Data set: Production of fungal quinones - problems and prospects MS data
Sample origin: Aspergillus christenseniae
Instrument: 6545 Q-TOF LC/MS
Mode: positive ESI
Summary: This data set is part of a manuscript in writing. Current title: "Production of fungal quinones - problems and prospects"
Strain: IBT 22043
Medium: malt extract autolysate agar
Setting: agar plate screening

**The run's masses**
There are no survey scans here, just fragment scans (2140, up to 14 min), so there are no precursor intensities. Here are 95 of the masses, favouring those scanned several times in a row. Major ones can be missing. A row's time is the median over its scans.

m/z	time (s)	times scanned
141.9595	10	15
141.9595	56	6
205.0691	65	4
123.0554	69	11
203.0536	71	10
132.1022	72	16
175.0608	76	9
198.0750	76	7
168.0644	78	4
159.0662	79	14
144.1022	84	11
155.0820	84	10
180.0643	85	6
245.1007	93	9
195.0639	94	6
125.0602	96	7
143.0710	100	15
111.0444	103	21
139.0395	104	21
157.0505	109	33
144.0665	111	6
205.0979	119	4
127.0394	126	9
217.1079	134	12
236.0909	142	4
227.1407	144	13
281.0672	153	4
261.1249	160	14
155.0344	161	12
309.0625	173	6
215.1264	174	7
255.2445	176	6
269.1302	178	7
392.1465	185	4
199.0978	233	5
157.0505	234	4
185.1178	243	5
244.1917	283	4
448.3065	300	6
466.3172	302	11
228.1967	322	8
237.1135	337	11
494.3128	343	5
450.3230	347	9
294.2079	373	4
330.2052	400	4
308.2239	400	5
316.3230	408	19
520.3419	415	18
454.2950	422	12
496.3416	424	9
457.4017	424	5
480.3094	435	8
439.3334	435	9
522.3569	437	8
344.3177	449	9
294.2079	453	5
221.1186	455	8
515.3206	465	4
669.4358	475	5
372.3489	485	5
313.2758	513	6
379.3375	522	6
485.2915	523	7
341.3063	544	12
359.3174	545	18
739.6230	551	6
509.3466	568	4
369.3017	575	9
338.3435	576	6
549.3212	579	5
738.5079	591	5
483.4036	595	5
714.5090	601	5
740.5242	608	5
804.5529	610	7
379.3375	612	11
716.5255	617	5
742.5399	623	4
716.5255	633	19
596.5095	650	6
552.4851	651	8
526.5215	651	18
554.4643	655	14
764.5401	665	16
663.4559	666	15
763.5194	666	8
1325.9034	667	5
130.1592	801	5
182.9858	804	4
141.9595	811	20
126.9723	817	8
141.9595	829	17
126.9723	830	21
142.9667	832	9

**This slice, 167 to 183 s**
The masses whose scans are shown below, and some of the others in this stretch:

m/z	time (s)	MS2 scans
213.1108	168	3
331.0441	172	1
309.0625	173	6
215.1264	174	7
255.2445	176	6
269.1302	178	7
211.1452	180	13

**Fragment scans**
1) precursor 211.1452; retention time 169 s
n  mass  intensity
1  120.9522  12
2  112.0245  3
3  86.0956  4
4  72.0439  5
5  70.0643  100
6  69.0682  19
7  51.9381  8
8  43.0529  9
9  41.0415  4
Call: Likely formula C11H18N2O2 ([M+H]+, ion C11H19N2O2+). Estimated probability 0.87.
Assigned peaks:
70.0643 = C4H8N+ loss of C7H11NO2
72.0439 = C3H6NO+ loss of C8H13NO
86.0956 = C5H12N+ loss of C6H7NO2
Possible structures for C11H18N2O2 [M+H]+ (probability):
Cyclo(proline-leucine), CC(C)CC1NC(=O)C2CCCN2C1=O (0.33)
other (0.67)

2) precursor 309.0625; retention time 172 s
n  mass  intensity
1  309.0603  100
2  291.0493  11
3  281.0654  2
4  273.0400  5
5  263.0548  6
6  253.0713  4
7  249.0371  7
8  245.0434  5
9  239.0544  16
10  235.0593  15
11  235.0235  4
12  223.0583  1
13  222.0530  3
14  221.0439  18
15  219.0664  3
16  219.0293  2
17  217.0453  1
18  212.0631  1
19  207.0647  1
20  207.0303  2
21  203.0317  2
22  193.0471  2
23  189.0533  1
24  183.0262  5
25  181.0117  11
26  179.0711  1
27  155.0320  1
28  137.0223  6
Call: Ion formula probably C14H13O8+. Estimated probability 0.78.
Assigned peaks:
137.0223 = C7H5O3+ loss of C7H8O5
155.0320 = C7H7O4+ loss of C7H6O4
181.0117 = C8H5O5+ loss of C6H8O3
189.0533 = C11H9O3+ loss of C3H4O5
203.0317 = C11H7O4+ loss of C3H6O4
207.0647 = C11H11O4+ loss of C3H2O4
221.0439 = C11H9O5+ loss of C3H4O3
235.0235 = C11H7O6+ loss of C3H6O2
235.0593 = C12H11O5+ loss of C2H2O3
239.0544 = C11H11O6+ loss of C3H2O2
245.0434 = C13H9O5+ loss of CH2O2 + H2O
249.0371 = C12H9O6+ loss of C2H4O2
263.0548 = C13H11O6+ loss of CH2O2
291.0493 = C14H11O7+ loss of H2O
309.0603 = C14H13O8+ (precursor)

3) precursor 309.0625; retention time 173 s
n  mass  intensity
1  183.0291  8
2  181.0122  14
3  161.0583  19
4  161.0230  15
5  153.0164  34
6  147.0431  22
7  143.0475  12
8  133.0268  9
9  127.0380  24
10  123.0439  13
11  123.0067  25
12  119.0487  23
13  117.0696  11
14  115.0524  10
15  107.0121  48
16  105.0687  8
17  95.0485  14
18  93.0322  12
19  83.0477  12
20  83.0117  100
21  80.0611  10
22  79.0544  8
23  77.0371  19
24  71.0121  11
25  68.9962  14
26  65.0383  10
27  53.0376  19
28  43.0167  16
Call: Likely formula C14H12O8 ([M+H]+, ion C14H13O8+). Estimated probability 0.92.
Assigned peaks:
43.0167 = C2H3O+
53.0376 = C4H5+
65.0383 = C5H5+
68.9962 = C3HO2+
71.0121 = C3H3O2+
77.0371 = C6H5+
79.0544 = C6H7+
83.0117 = C4H3O2+
83.0477 = C5H7O+
93.0322 = C6H5O+
95.0485 = C6H7O+
105.0687 = C8H9+
117.0696 = C9H9+ loss of C5H4O8
119.0487 = C8H7O+ loss of C6H6O7
123.0439 = C7H7O2+ loss of C7H6O6
127.0380 = C6H7O3+ loss of C8H6O5
133.0268 = C8H5O2+ loss of C6H8O6
143.0475 = C10H7O+ loss of C4H6O7
147.0431 = C9H7O2+ loss of C5H6O6
153.0164 = C7H5O4+ loss of C7H8O4
161.0230 = C9H5O3+ loss of C5H8O5
161.0583 = C10H9O2+ loss of C4H4O6
181.0122 = C8H5O5+ loss of C6H8O3

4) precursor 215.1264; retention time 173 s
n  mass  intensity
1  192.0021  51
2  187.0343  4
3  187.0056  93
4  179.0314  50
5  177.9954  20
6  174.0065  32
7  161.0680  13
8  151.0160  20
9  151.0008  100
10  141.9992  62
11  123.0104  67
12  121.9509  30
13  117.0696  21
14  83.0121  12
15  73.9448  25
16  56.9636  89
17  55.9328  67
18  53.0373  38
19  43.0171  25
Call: By mass alone: 83.0121 C4H3O2+, 43.0171 C2H3O+.

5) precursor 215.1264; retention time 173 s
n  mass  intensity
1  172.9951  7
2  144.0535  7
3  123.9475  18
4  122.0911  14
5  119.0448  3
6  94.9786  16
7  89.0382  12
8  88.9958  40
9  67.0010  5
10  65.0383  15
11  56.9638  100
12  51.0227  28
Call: By mass alone: 65.0383 C5H5+, 51.0227 C4H3+.

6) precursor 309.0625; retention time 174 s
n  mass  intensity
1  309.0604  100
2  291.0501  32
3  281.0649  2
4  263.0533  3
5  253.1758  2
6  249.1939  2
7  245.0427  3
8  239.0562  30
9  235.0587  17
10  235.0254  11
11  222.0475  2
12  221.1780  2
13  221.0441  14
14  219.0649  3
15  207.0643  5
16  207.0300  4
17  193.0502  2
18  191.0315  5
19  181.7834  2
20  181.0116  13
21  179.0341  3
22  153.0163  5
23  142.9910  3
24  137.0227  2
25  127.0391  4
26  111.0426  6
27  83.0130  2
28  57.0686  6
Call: Ion formula probably C14H13O8+.

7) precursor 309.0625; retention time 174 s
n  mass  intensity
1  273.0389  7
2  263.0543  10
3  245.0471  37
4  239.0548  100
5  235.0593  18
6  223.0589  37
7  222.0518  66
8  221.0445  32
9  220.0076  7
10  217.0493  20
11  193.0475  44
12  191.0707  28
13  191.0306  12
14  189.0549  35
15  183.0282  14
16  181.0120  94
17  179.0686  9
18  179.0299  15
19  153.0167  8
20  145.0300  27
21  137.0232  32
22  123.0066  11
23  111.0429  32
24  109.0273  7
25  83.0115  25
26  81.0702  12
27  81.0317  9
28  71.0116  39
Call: Ion formula probably C14H13O8+. Estimated probability 0.78.
Assigned peaks:
71.0116 = C3H3O2+
81.0702 = C6H9+
83.0115 = C4H3O2+
109.0273 = C6H5O2+
111.0429 = C6H7O2+ loss of C8H6O6
137.0232 = C7H5O3+ loss of C7H8O5
153.0167 = C7H5O4+ loss of C7H8O4
179.0686 = C10H11O3+ loss of C4H2O5
181.0120 = C8H5O5+ loss of C6H8O3
183.0282 = C8H7O5+ loss of C6H6O3
193.0475 = C10H9O4+ loss of C4H4O4
217.0493 = C12H9O4+ loss of C2H4O4
222.0518 = C11H10O5+•
223.0589 = C11H11O5+ loss of C3H2O3
235.0593 = C12H11O5+ loss of C2H2O3
239.0548 = C11H11O6+ loss of C3H2O2
263.0543 = C13H11O6+ loss of CH2O2
273.0389 = C14H9O6+ loss of 2 H2O

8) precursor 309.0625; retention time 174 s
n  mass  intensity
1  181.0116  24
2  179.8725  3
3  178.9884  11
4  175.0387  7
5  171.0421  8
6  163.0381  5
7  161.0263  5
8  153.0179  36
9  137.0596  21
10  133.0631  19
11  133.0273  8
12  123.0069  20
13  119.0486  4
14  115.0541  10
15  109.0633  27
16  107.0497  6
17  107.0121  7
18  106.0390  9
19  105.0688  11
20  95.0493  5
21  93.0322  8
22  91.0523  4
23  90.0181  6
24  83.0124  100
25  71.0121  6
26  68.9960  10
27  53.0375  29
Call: Ion formula probably C14H13O8+. This scan alone may not settle the call. Estimated probability 0.76.
Assigned peaks:
53.0375 = C4H5+
68.9960 = C3HO2+
71.0121 = C3H3O2+
83.0124 = C4H3O2+
93.0322 = C6H5O+
95.0493 = C6H7O+
105.0688 = C8H9+
109.0633 = C7H9O+ loss of C7H4O7
115.0541 = C9H7+ loss of C5H6O8
133.0273 = C8H5O2+ loss of C6H8O6
133.0631 = C9H9O+ loss of C5H4O7
137.0596 = C8H9O2+ loss of C6H4O6
153.0179 = C7H5O4+ loss of C7H8O4
163.0381 = C9H7O3+ loss of C5H6O5
171.0421 = C11H7O2+ loss of C3H6O6
175.0387 = C10H7O3+ loss of C4H6O5
181.0116 = C8H5O5+ loss of C6H8O3

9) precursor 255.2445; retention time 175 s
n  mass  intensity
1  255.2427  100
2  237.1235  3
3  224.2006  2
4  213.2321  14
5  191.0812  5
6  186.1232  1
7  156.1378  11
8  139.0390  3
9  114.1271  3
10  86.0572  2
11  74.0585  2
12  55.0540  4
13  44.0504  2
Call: The ion is C15H31N2O+. Estimated probability 0.94.
Assigned peaks:
55.0540 = C4H7+
114.1271 = C7H16N+ loss of C8H15NO
156.1378 = C9H18NO+ loss of C6H13N
213.2321 = C13H29N2+ loss of C2H2O
224.2006 = C14H26NO+ loss of CH5N
255.2427 = C15H31N2O+ (precursor)

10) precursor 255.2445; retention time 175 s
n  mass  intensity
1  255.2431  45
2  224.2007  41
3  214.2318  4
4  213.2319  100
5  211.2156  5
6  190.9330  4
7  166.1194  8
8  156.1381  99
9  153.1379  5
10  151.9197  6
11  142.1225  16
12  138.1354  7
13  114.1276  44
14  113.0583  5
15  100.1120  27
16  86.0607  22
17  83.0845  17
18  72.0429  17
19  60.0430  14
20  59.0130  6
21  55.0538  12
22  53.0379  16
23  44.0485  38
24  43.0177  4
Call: The ion is C15H31N2O+. Estimated probability 0.94.
Assigned peaks:
43.0177 = C2H3O+
44.0485 = C2H6N+
53.0379 = C4H5+
55.0538 = C4H7+
83.0845 = C6H11+ loss of C9H20N2O
100.1120 = C6H14N+ loss of C9H17NO
114.1276 = C7H16N+ loss of C8H15NO
142.1225 = C8H16NO+ loss of C7H15N
153.1379 = C9H17N2+ loss of C6H14O
156.1381 = C9H18NO+ loss of C6H13N
211.2156 = C13H27N2+ loss of C2H4O
213.2319 = C13H29N2+ loss of C2H2O
224.2007 = C14H26NO+ loss of CH5N
255.2431 = C15H31N2O+ (precursor)

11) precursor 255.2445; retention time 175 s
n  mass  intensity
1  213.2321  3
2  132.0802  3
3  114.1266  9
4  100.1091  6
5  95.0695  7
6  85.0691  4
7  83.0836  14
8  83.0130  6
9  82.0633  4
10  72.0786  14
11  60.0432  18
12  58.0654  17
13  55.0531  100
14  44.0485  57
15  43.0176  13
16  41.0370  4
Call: Likely formula C15H30N2O ([M+H]+, ion C15H31N2O+). Estimated probability 0.95.
Assigned peaks:
43.0176 = C2H3O+
44.0485 = C2H6N+
55.0531 = C4H7+
58.0654 = C3H8N+ loss of C12H23NO
60.0432 = C2H6NO+ loss of C13H25N
114.1266 = C7H16N+ loss of C8H15NO

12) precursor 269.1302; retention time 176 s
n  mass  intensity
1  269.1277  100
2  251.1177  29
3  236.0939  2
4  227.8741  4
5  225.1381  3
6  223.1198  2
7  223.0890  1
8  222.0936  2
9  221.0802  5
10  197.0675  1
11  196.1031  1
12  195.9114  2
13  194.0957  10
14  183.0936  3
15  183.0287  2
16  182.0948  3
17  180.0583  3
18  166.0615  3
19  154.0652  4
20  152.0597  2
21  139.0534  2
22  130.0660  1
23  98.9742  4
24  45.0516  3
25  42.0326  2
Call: Likely formula C16H16N2O2 ([M+H]+, ion C16H17N2O2+). Estimated probability 0.74.
Assigned peaks:
42.0326 = C2H4N+
139.0534 = C11H7+ loss of C5H10N2O2
182.0948 = C13H12N+ loss of C3H5NO2
194.0957 = C14H12N+ loss of C2H5NO2
225.1381 = C15H17N2+ loss of CO2
251.1177 = C16H15N2O+ loss of H2O
269.1277 = C16H17N2O2+ (precursor)
Possible structures for C16H16N2O2 [M+H]+ (probability):
N#CC(=Cc1cc2c3c(c1)CCCN3CCC2)C(=O)O (0.29)
other (0.71)

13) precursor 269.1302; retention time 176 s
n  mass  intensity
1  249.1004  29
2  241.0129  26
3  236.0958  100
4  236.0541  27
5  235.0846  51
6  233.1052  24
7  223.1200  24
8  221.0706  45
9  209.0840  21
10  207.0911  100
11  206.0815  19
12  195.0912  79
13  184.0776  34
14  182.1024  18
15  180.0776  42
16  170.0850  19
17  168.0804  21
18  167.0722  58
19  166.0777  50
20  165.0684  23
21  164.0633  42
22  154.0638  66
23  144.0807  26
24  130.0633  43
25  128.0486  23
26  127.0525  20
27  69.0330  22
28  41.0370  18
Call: Likely formula C16H16N2O2 ([M+H]+, ion C16H17N2O2+). Estimated probability 0.77.
Assigned peaks:
69.0330 = C4H5O+
127.0525 = C10H7+ loss of C6H10N2O2
128.0486 = C9H6N+ loss of C7H11NO2
130.0633 = C9H8N+ loss of C7H9NO2
144.0807 = C10H10N+ loss of C6H7NO2
154.0638 = C11H8N+ loss of C5H9NO2
165.0684 = C13H9+ loss of C3H8N2O2
167.0722 = C12H9N+•
168.0804 = C12H10N+ loss of C4H7NO2
195.0912 = C13H11N2+ loss of C3H6O2
206.0815 = C14H10N2+•
207.0911 = C14H11N2+ loss of C2H6O2
221.0706 = C14H9N2O+
233.1052 = C16H13N2+ loss of 2 H2O
235.0846 = C15H11N2O+
Possible structures for C16H16N2O2 [M+H]+ (probability):
Lysergic acid, CN1CC(C(=O)O)C=C2c3cccc4[nH]cc(c34)CC21 (0.46)
Rugulovasine B, CNC1Cc2c[nH]c3cccc(c23)C12C=C(C)C(=O)O2 (0.05)
other (0.49)

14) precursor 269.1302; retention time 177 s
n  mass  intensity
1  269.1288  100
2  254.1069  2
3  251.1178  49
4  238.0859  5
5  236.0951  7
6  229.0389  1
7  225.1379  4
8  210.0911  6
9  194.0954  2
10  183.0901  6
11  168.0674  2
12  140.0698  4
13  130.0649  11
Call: Losses from the precursor: H2O to 251.1178. By mass alone: 140.0698 C7H10NO2+, 130.0649 C9H8N+. Possible markers: 130.0649 (indole methylene). Candidate ion formulas, none certain: C14H22O3P+, score 0.10.

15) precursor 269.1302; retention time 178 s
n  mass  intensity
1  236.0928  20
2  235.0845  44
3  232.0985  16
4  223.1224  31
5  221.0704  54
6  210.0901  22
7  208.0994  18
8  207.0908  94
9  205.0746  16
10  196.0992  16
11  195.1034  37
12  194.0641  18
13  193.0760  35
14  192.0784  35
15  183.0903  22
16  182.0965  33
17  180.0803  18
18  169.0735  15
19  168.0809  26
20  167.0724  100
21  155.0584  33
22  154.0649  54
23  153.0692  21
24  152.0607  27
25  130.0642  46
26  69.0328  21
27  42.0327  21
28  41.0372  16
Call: Likely formula C16H16N2O2 ([M+H]+, ion C16H17N2O2+). Estimated probability 0.84.
Assigned peaks:
42.0327 = C2H4N+
69.0328 = C4H5O+
130.0642 = C9H8N+ loss of C7H9NO2
152.0607 = C12H8+•
153.0692 = C12H9+ loss of C4H8N2O2
154.0649 = C11H8N+ loss of C5H9NO2
167.0724 = C12H9N+•
180.0803 = C13H10N+ loss of C3H7NO2
183.0903 = C12H11N2+ loss of C4H6O2
195.1034 = C14H13N+•
196.0992 = C13H12N2+•
205.0746 = C14H9N2+
207.0908 = C14H11N2+ loss of C2H6O2
210.0901 = C14H12NO+ loss of C2H5NO
221.0704 = C14H9N2O+
223.1224 = C15H15N2+ loss of CH2O2
232.0985 = C16H12N2+•
235.0845 = C15H11N2O+
236.0928 = C15H12N2O+•
Possible structures for C16H16N2O2 [M+H]+ (probability):
Lysergic acid, CN1CC(C(=O)O)C=C2c3cccc4[nH]cc(c34)CC21 (0.46)
Rugulovasine B, CNC1Cc2c[nH]c3cccc(c23)C12C=C(C)C(=O)O2 (0.07)
CN1CC(C(=O)O)=CC2c3cccc4[nH]cc(c34)CC21 (0.03)
other (0.44)

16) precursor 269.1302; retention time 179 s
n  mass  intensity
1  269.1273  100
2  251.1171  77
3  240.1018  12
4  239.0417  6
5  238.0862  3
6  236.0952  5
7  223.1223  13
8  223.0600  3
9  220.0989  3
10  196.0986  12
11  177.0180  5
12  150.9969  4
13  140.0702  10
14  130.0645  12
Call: Likely formula C16H16N2O2 ([M+H]+, ion C16H17N2O2+). Estimated probability 0.83.
Assigned peaks:
130.0645 = C9H8N+ loss of C7H9NO2
140.0702 = C7H10NO2+ loss of C9H7N
196.0986 = C13H12N2+•
223.1223 = C15H15N2+ loss of CH2O2
251.1171 = C16H15N2O+ loss of H2O
269.1273 = C16H17N2O2+ (precursor)
Possible structures for C16H16N2O2 [M+H]+ (probability):
Rugulovasine B, CNC1Cc2c[nH]c3cccc(c23)C12C=C(C)C(=O)O2 (0.48)
CC1=CC2(O)c3cccc4[nH]cc(c34)CC2N(C)C1=O (0.17)
other (0.35)

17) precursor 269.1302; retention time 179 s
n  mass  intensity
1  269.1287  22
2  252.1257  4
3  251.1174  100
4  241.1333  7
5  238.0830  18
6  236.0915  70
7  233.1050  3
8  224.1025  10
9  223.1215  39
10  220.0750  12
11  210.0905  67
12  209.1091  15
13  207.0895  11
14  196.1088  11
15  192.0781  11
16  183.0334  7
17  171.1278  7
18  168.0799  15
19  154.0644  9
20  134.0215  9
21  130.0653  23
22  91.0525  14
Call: Likely formula C16H16N2O2 ([M+H]+, ion C16H17N2O2+). Estimated probability 0.76.
Assigned peaks:
154.0644 = C11H8N+ loss of C5H9NO2
168.0799 = C12H10N+ loss of C4H7NO2
207.0895 = C14H11N2+ loss of C2H6O2
210.0905 = C14H12NO+ loss of C2H5NO
220.0750 = C15H10NO+
223.1215 = C15H15N2+ loss of CH2O2
241.1333 = C15H17N2O+ loss of CO
251.1174 = C16H15N2O+ loss of H2O
269.1287 = C16H17N2O2+ (precursor)
Possible structures for C16H16N2O2 [M+H]+ (probability):
Rugulovasine B, CNC1Cc2c[nH]c3cccc(c23)C12C=C(C)C(=O)O2 (0.39)
other (0.61)

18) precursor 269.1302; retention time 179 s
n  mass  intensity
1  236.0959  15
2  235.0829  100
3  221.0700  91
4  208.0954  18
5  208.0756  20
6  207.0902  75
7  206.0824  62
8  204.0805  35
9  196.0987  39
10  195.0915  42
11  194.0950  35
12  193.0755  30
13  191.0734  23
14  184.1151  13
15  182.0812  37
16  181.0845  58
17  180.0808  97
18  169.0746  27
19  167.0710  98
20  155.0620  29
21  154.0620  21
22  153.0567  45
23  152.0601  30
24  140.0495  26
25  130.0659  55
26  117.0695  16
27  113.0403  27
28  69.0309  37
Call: Likely formula C16H16N2O2 ([M+H]+, ion C16H17N2O2+). Estimated probability 0.88.
Assigned peaks:
117.0695 = C9H9+ loss of C7H8N2O2
140.0495 = C10H6N+ loss of C6H11NO2
152.0601 = C12H8+•
153.0567 = C11H7N+•
167.0710 = C12H9N+•
193.0755 = C13H9N2+ loss of C3H8O2
194.0950 = C14H12N+ loss of C2H5NO2
195.0915 = C13H11N2+ loss of C3H6O2
196.0987 = C13H12N2+•
204.0805 = C15H10N+
206.0824 = C14H10N2+•
207.0902 = C14H11N2+ loss of C2H6O2
221.0700 = C14H9N2O+
Possible structures for C16H16N2O2 [M+H]+ (probability):
Lysergic acid, CN1CC(C(=O)O)C=C2c3cccc4[nH]cc(c34)CC21 (0.46)
CN1CC(C(=O)O)=CC2c3cccc4[nH]cc(c34)CC21 (0.06)
CN1CC(C(=O)O)CC2=C1Cc1c[nH]c3cccc2c13 (0.04)
other (0.44)

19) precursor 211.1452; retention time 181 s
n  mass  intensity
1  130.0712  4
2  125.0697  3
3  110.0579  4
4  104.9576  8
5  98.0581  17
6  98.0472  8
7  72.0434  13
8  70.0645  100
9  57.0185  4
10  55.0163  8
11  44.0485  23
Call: Tentatively Cyclo(proline-leucine), CC(C)CC1NC(=O)C2CCCN2C1=O or a related isomer (C11H18N2O2, [M+H]+). Estimated probability 0.62.
Assigned peaks:
44.0485 = C2H6N+ loss of C9H13NO2
70.0645 = C4H8N+ loss of C7H11NO2
72.0434 = C3H6NO+ loss of C8H13NO

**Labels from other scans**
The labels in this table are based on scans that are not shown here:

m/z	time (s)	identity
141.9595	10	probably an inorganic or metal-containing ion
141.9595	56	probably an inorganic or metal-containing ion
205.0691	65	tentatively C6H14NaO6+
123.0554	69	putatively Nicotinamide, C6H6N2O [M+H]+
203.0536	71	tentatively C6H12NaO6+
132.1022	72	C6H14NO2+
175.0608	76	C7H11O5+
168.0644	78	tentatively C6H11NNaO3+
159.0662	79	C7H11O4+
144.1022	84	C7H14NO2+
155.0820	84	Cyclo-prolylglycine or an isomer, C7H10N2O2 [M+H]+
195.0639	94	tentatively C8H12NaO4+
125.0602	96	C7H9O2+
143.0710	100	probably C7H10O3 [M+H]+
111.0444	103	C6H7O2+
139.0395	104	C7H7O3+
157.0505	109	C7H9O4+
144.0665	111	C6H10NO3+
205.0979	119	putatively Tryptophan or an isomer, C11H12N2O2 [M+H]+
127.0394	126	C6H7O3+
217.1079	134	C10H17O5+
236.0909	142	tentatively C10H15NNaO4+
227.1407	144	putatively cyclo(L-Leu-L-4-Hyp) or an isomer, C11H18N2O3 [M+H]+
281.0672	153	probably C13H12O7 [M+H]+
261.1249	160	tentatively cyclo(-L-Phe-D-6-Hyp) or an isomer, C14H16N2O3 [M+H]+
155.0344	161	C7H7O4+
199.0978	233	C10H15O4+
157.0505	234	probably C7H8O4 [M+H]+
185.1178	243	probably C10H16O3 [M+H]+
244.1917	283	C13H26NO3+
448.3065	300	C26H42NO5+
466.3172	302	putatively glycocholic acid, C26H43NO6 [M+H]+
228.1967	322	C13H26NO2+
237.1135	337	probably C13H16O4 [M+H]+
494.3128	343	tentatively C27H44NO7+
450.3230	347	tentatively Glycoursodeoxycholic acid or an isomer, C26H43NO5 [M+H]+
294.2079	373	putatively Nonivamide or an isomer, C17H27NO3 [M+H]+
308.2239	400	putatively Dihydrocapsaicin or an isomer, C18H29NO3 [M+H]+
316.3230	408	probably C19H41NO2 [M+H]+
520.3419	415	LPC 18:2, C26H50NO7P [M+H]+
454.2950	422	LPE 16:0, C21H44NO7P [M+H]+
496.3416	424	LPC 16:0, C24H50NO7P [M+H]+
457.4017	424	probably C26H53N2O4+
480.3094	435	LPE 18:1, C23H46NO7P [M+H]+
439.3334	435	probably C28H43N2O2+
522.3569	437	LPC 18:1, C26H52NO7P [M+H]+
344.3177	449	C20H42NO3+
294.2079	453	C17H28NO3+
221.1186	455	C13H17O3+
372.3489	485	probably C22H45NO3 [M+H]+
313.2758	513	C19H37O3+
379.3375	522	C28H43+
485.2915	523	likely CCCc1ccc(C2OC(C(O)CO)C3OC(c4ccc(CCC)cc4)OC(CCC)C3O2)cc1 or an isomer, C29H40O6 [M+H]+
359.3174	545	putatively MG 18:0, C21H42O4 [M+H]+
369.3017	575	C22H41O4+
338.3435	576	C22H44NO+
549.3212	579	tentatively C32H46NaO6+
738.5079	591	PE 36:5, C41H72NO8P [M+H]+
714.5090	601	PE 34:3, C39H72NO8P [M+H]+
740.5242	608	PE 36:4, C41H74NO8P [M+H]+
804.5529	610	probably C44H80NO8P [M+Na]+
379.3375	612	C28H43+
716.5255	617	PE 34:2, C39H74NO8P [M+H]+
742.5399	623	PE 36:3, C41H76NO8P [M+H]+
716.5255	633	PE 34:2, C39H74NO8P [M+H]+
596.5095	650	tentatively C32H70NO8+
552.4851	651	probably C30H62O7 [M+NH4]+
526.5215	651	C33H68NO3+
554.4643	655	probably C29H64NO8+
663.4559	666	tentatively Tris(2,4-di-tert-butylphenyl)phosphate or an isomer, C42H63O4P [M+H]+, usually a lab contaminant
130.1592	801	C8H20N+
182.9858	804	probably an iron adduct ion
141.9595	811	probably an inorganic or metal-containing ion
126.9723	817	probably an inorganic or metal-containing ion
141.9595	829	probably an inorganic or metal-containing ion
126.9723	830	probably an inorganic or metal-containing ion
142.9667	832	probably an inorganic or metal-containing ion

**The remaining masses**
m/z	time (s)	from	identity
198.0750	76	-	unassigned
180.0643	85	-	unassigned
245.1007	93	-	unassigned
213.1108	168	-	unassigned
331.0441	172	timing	probably [M+Na]+ of the molecule that gives 309.0625 (C14H12O8)
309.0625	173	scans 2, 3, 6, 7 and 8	probably C14H12O8 [M+H]+
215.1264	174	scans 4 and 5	unassigned
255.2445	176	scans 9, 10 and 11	probably C15H30N2O [M+H]+
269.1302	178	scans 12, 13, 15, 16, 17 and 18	probably C16H16N2O2 [M+H]+
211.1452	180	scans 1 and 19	tentatively Cyclo(proline-leucine) or an isomer, C11H18N2O2 [M+H]+
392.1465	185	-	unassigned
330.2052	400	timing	probably [M+Na]+ of the molecule that gives 308.2239 (putatively Dihydrocapsaicin or an isomer)
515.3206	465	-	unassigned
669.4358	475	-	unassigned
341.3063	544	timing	probably [M+H-H2O]+ of the molecule that gives 359.3174 (putatively MG 18:0)
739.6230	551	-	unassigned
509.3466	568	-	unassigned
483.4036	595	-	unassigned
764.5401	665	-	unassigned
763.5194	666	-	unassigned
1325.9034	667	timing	probably [2M+H]+ of the molecule that gives 663.4559 (tentatively Tris(2,4-di-tert-butylphenyl)phosphate or an isomer), usually a lab contaminant

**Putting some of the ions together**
- At 173 s, 2 masses probably come from one molecule, C14H12O8: 309.0625 [M+H]+ and 331.0441 [M+Na]+.
- At 400 s, 2 masses probably come from one molecule, putatively Dihydrocapsaicin or an isomer (C18H29NO3): 308.2239 [M+H]+ and 330.2052 [M+Na]+.
- At 545 s, 2 masses probably come from one molecule, putatively MG 18:0 (C21H42O4): 359.3174 [M+H]+ and 341.3063 [M+H-H2O]+.
- At 666 s, 2 masses probably come from one molecule, tentatively Tris(2,4-di-tert-butylphenyl)phosphate or an isomer (C42H63O4P), usually a lab contaminant: 663.4559 [M+H]+ and 1325.9034 [2M+H]+.